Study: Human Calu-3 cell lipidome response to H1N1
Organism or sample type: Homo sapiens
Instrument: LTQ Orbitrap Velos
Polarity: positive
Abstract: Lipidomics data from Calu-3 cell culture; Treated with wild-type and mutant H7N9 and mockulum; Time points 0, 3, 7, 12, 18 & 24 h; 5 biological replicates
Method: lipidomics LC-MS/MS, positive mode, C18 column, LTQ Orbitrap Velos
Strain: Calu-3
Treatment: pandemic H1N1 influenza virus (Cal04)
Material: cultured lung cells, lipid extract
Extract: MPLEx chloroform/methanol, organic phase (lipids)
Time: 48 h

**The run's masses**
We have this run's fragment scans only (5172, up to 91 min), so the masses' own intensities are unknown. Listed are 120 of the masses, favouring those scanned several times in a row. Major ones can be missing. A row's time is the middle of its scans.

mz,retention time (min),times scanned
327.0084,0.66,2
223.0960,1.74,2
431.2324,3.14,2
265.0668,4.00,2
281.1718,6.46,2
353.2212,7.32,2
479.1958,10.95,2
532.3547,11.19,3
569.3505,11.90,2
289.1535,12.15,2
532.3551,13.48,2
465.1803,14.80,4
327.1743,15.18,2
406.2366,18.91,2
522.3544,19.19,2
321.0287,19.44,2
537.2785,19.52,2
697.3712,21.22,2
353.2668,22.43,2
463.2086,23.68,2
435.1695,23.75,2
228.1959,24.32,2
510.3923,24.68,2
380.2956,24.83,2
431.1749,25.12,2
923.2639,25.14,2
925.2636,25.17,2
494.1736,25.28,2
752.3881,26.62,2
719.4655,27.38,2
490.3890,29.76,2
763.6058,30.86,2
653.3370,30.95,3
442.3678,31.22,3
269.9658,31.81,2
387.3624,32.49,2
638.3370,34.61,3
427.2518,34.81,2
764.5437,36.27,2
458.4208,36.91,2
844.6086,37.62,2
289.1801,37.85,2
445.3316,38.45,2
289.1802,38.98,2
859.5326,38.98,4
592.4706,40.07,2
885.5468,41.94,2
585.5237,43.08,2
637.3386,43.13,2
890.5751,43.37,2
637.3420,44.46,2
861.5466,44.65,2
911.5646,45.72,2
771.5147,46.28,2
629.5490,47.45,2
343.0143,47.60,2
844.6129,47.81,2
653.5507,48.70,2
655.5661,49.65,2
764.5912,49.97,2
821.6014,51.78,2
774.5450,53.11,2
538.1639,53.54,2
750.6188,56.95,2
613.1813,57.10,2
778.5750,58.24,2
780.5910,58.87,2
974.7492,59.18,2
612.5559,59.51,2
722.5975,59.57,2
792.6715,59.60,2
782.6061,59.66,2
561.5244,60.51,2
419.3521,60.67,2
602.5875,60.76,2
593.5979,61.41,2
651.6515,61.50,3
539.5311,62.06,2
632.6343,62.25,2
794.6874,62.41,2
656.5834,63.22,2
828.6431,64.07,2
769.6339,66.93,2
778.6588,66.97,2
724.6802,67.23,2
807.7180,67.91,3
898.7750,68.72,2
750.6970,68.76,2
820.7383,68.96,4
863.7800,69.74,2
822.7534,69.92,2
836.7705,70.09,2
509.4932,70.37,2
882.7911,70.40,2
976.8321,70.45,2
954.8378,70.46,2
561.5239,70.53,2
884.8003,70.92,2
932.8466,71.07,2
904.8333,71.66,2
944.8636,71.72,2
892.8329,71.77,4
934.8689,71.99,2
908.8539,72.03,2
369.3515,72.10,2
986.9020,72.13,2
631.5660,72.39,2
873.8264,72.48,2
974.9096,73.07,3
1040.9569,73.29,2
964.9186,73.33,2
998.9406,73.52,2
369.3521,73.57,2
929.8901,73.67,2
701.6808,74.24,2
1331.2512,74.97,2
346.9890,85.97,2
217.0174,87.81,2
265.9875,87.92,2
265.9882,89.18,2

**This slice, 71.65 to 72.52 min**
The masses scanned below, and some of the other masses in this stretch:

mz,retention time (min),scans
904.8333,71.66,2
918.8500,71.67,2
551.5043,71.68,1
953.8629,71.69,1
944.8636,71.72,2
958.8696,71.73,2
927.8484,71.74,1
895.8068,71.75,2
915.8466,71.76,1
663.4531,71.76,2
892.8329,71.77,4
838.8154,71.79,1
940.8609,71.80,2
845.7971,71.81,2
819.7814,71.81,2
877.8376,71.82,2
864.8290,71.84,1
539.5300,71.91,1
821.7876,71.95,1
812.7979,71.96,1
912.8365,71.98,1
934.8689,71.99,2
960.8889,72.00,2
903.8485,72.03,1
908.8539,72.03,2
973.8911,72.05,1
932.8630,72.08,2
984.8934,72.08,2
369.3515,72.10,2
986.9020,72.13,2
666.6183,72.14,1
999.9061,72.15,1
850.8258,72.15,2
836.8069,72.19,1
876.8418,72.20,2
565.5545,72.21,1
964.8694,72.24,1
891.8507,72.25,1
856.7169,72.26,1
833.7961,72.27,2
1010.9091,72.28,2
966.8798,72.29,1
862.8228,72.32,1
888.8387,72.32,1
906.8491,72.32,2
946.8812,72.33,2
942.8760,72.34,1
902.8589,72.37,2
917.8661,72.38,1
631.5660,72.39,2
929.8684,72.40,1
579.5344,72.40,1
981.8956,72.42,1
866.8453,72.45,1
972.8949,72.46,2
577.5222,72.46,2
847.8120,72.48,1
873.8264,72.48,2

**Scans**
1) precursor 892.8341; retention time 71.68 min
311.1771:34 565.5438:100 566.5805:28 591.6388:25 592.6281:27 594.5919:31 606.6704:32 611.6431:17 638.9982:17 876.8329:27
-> Best ion formula, uncertain: C56H110NO6+.

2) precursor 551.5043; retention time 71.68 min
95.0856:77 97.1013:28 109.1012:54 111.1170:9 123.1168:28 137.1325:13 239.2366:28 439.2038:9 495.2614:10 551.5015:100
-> The ion is C35H67O4+. Estimated probability 1.00. Likely class: Glycerolipids.
Assigned peaks:
  95.0856 = C7H11+
  97.1013 = C7H13+
  109.1012 = C8H13+
  111.1170 = C8H15+
  123.1168 = C9H15+
  137.1325 = C10H17+
  239.2366 = C16H31O+
  551.5015 = C35H67O4+ (precursor)

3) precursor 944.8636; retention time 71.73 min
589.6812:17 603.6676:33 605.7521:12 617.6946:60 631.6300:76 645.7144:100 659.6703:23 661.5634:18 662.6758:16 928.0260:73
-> Best ion formula, uncertain: C60H114NO6+. Estimated probability 0.80. Likely class: Glycerolipids.
Assigned peaks:
  617.6946 = C44H89+
  659.6703 = C45H87O2+
  661.5634 = C41H75NO5+•
  662.6758 = C48H86+•

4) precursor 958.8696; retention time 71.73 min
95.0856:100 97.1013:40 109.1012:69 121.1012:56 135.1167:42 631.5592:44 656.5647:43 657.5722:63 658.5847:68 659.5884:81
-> The ion is C61H114NO6+. Estimated probability 0.91. Likely class: Glycerolipids. The selected precursor is its M+2 isotope peak.

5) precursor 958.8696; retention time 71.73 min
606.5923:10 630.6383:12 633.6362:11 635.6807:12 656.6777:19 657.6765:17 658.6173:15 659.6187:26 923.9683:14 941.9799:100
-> Best ion formula, uncertain: C61H114NO6+. The selected precursor is its M+2 isotope peak.

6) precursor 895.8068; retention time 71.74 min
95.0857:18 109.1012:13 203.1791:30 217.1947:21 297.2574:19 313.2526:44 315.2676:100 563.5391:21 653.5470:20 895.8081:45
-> Best ion formula, uncertain: C54H107N2O7+. Another ion of the same compound would help confirm this. Estimated probability 0.65.
Assigned peaks:
  95.0857 = C7H11+
  109.1012 = C8H13+
  203.1791 = C15H23+
  217.1947 = C16H25+
  297.2574 = C22H33+
  313.2526 = C22H33O+
  315.2676 = C22H35O+
  563.5391 = C37H71O3+
  653.5470 = C38H73N2O6+
  895.8081 = C54H107N2O7+ (precursor)

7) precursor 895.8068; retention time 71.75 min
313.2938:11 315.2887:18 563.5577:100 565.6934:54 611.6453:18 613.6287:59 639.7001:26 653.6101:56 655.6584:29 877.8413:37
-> Best ion formula, uncertain: C54H107N2O7+. Another ion of the same compound would help confirm this.

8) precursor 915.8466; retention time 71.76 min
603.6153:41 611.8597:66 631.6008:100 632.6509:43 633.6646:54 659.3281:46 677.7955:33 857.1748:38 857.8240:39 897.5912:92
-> Best ion formula, uncertain: C58H111N2O5+. Another ion of the same compound would help confirm this.

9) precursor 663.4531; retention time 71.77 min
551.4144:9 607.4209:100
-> The ion is C42H64O4P+. A better scan would help confirm this. Much of the strong signal is not assigned to this ion.

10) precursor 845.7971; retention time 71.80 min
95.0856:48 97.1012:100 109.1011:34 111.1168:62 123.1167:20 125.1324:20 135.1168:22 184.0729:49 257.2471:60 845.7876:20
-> Fragments with one fitting formula: 135.1168 C10H15+, 125.1324 C9H17+, 123.1167 C9H15+, 111.1168 C8H15+, 109.1011 C8H13+, 97.1012 C7H13+, 95.0856 C7H11+.

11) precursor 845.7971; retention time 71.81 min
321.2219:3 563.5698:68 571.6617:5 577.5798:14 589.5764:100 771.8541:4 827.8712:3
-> Best ion formula, uncertain: C55H105O5+. A better scan would help confirm this.

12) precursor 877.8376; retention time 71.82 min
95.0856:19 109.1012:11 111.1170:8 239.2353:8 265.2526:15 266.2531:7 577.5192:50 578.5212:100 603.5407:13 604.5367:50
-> Fragments with one fitting formula: 111.1170 C8H15+, 109.1012 C8H13+, 95.0856 C7H11+.

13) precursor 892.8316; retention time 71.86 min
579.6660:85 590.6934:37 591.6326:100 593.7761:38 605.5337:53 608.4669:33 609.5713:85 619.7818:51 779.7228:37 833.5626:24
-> Best ion formula, uncertain: C56H110NO6+.

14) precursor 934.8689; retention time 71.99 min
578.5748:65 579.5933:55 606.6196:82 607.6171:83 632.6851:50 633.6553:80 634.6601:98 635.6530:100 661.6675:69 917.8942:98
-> Best ion formula, uncertain: C59H114NO6+. The selected precursor is its M+2 isotope peak.

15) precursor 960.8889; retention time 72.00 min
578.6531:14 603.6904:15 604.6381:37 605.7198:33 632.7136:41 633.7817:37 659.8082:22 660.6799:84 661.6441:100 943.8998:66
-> Best ion formula, uncertain: C61H116NO6+. The selected precursor is its M+2 isotope peak.

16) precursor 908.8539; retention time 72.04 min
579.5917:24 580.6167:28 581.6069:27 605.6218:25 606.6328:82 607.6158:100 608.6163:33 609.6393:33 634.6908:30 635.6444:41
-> Best ion formula, uncertain: C57H112NO6+. The selected precursor is its M+2 isotope peak.

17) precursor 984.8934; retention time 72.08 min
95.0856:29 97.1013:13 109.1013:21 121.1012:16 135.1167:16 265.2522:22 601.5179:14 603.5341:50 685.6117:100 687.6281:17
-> Lipid: TG 60:4 (C63H114O6, [M+NH4]+).
Assigned peaks:
  95.0856 = C7H11+
  97.1013 = C7H13+
  109.1013 = C8H13+
  121.1012 = C9H13+
  135.1167 = C10H15+
  265.2522 = C18H33O+
  601.5179 = C39H69O4+
  603.5341 = C39H71O4+
  685.6117 = C45H81O4+
  687.6281 = C45H83O4+

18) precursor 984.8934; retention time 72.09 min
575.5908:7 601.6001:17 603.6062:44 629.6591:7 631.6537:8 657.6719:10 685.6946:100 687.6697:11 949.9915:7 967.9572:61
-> Best ion formula, uncertain: C63H118NO6+.

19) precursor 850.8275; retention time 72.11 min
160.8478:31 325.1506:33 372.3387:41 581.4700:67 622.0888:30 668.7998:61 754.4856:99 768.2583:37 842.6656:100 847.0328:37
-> Best ion formula, uncertain: C54H108NO5+. A better scan would help confirm this.

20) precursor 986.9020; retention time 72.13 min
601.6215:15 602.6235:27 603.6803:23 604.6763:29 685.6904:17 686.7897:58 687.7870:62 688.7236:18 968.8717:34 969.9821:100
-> Best ion formula, uncertain: C63H118NO6+. The selected precursor is its M+2 isotope peak.

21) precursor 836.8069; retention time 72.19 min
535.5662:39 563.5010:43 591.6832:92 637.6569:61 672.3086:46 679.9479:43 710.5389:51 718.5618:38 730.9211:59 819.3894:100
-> Best ion formula, uncertain: C53H106NO5+.

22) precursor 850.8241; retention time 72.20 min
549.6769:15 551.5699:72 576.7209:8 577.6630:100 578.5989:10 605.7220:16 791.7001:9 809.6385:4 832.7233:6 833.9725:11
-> Best ion formula, uncertain: C54H108NO5+.

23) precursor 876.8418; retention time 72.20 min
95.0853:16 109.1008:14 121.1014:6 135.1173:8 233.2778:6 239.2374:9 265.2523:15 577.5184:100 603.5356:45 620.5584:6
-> Best ion formula, uncertain: C56H110NO5+.
Assigned peaks:
  95.0853 = C7H11+
  109.1008 = C8H13+
  121.1014 = C9H13+
  135.1173 = C10H15+
  239.2374 = C16H31O+
  265.2523 = C18H33O+
  577.5184 = C37H69O4+
  620.5584 = C39H74NO4+

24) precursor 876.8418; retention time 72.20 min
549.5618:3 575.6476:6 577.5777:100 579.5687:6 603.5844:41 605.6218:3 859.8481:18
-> Best ion formula, uncertain: C56H110NO5+. A better scan would help confirm this. Estimated probability 0.76.
Assigned peaks:
  575.6476 = C41H83+
  579.5687 = C38H75O3+

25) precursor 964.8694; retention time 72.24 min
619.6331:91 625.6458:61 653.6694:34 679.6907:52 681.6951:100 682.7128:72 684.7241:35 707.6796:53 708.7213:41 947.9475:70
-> Best ion formula, uncertain: C63H114NO5+. A better scan would help confirm this.

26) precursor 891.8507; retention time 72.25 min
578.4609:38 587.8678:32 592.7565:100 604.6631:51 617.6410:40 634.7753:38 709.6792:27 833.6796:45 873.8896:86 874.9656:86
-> Best ion formula, uncertain: C56H111N2O5+. Another ion of the same compound would help confirm this.

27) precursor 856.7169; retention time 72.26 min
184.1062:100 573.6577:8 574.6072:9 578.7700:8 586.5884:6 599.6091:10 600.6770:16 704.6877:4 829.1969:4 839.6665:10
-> Best ion formula, uncertain: C50H99NO7P+. A better scan would help confirm this.

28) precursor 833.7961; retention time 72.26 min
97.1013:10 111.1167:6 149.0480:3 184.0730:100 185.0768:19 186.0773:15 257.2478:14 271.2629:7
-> Fragments with one fitting formula: 111.1167 C8H15+, 97.1013 C7H13+.

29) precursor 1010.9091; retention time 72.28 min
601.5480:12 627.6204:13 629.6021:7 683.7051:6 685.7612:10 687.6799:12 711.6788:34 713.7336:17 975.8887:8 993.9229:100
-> Best ion formula, uncertain: C65H120NO6+. Much of the strong signal is not assigned to this ion.

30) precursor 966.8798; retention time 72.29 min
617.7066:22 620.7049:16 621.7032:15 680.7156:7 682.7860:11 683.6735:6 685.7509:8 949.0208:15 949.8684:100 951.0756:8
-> Best ion formula, uncertain: C63H116NO5+. A better scan would help confirm this.

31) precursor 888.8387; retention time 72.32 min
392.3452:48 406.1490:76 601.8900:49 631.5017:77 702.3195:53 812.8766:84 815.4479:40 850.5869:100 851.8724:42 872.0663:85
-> The ion is C57H110NO5+. Another ion of the same compound would help confirm this. Much of the strong signal is not assigned to this ion.

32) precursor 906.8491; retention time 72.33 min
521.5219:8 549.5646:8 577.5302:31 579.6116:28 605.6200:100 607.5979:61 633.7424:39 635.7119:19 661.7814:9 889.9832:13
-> C57H112NO6+; most likely C57H108O6 as [M+NH4]+. No structure assigned.

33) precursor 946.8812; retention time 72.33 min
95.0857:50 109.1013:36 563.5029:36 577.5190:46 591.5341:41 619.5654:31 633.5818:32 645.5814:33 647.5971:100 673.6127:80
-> Lipid: TG 57:2 (C60H112O6, [M+NH4]+). Only the total of carbons and double bonds is known.
Assigned peaks:
  95.0857 = C7H11+
  109.1013 = C8H13+
  563.5029 = C36H67O4+
  577.5190 = C37H69O4+
  591.5341 = C38H71O4+
  619.5654 = C40H75O4+
  633.5818 = C41H77O4+
  645.5814 = C42H77O4+
  647.5971 = C42H79O4+
  673.6127 = C44H81O4+

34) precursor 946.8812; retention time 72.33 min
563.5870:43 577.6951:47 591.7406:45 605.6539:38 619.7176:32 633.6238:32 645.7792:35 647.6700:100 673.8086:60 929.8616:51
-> Best ion formula, uncertain: C60H116NO6+.

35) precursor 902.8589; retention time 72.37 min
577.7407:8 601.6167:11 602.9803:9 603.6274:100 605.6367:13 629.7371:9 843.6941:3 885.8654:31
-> Best ion formula, uncertain: C58H112NO5+. A better scan would help confirm this.

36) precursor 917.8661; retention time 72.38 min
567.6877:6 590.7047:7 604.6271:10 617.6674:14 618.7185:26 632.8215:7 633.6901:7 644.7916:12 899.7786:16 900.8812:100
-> Best ion formula, uncertain: C58H113N2O5+. Another ion of the same compound would help confirm this.

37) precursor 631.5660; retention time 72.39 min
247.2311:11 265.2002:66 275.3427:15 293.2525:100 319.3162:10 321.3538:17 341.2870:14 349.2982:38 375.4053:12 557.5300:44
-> The ion is C41H75O4+. A better scan would help confirm this.

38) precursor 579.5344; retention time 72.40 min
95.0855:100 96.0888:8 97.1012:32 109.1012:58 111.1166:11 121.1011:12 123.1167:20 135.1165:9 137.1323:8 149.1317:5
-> Best ion formula, uncertain: C37H71O4+.
Assigned peaks:
  95.0855 = C7H11+
  97.1012 = C7H13+
  109.1012 = C8H13+
  111.1166 = C8H15+
  121.1011 = C9H13+
  123.1167 = C9H15+
  135.1165 = C10H15+
  137.1323 = C10H17+
  149.1317 = C11H17+

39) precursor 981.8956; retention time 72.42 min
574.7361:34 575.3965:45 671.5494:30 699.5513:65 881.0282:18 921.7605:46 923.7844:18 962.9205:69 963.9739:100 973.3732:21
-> Best ion formula, uncertain: C63H117N2O5+. Another ion of the same compound would help confirm this.

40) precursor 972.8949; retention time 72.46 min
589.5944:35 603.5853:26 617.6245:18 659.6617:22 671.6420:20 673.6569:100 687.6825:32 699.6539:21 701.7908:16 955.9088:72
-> Best ion formula, uncertain: C62H118NO6+.

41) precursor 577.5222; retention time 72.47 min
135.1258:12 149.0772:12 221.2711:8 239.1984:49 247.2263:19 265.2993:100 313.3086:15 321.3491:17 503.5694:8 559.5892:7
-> The ion is C37H69O4+. A better scan would help confirm this.

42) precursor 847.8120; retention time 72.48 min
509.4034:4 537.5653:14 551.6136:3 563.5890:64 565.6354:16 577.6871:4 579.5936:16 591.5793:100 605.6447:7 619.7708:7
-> Best ion formula, uncertain: C55H107O5+. A better scan would help confirm this. Much of the strong signal is not assigned to this ion.

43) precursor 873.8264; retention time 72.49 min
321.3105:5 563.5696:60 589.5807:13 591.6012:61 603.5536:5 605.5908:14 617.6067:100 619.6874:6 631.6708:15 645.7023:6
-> Best ion formula, uncertain: C57H109O5+.

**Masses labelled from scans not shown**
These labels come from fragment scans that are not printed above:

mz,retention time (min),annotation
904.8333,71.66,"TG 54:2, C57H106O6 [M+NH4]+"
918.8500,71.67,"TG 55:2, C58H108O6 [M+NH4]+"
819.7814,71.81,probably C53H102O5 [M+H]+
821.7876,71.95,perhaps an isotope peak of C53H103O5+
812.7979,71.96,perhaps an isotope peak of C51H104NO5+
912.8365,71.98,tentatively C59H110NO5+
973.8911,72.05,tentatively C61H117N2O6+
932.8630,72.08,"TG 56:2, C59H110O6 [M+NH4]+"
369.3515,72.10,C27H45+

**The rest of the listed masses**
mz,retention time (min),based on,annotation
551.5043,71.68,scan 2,C35H67O4+
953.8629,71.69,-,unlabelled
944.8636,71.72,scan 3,tentatively C60H114NO6+
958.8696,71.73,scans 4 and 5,perhaps an isotope peak of C61H114NO6+
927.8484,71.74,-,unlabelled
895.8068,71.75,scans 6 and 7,tentatively C54H107N2O7+
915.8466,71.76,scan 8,tentatively C58H111N2O5+
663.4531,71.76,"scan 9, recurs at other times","probably C42H64O4P+ (the spectrum may be mixed) (perhaps background, or a peak's tail)"
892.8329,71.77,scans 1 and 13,tentatively C56H110NO6+
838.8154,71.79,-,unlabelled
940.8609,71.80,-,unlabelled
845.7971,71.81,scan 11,tentatively C55H105O5+
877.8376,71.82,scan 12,unlabelled
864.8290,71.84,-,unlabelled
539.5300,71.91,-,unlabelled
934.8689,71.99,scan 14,perhaps an isotope peak of C59H114NO6+
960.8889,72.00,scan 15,perhaps an isotope peak of C61H116NO6+
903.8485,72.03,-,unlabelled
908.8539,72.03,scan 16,perhaps an isotope peak of C57H112NO6+
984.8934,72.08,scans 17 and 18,"TG 60:4, C63H114O6 [M+NH4]+"
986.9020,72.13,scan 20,perhaps an isotope peak of C63H118NO6+
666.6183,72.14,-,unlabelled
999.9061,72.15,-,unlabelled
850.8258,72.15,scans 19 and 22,tentatively C54H108NO5+
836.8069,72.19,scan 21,tentatively C53H106NO5+
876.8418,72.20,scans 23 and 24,tentatively C56H110NO5+
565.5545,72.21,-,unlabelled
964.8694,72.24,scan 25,tentatively C63H114NO5+
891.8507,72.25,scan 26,tentatively C56H111N2O5+
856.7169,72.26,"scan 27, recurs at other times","tentatively C50H99NO7P+ (perhaps background, or a peak's tail)"
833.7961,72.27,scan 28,unlabelled
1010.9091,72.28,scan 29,tentatively C65H120NO6+ (the spectrum may be mixed)
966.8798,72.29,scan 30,tentatively C63H116NO5+
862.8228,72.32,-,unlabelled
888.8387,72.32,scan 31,probably C57H110NO5+ (the spectrum may be mixed)
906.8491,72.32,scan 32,probably C57H108O6 [M+NH4]+
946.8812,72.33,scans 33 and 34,"TG 57:2, C60H112O6 [M+NH4]+"
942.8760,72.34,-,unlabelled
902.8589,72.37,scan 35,tentatively C58H112NO5+
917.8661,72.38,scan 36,tentatively C58H113N2O5+
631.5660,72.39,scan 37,probably C41H75O4+
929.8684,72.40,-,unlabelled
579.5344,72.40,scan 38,tentatively C37H71O4+
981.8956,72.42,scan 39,tentatively C63H117N2O5+
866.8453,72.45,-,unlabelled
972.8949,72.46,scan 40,tentatively C62H118NO6+
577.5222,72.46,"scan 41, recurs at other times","probably C37H69O4+ (perhaps background, or a peak's tail)"
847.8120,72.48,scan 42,tentatively C55H107O5+ (the spectrum may be mixed)
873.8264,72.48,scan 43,tentatively C57H109O5+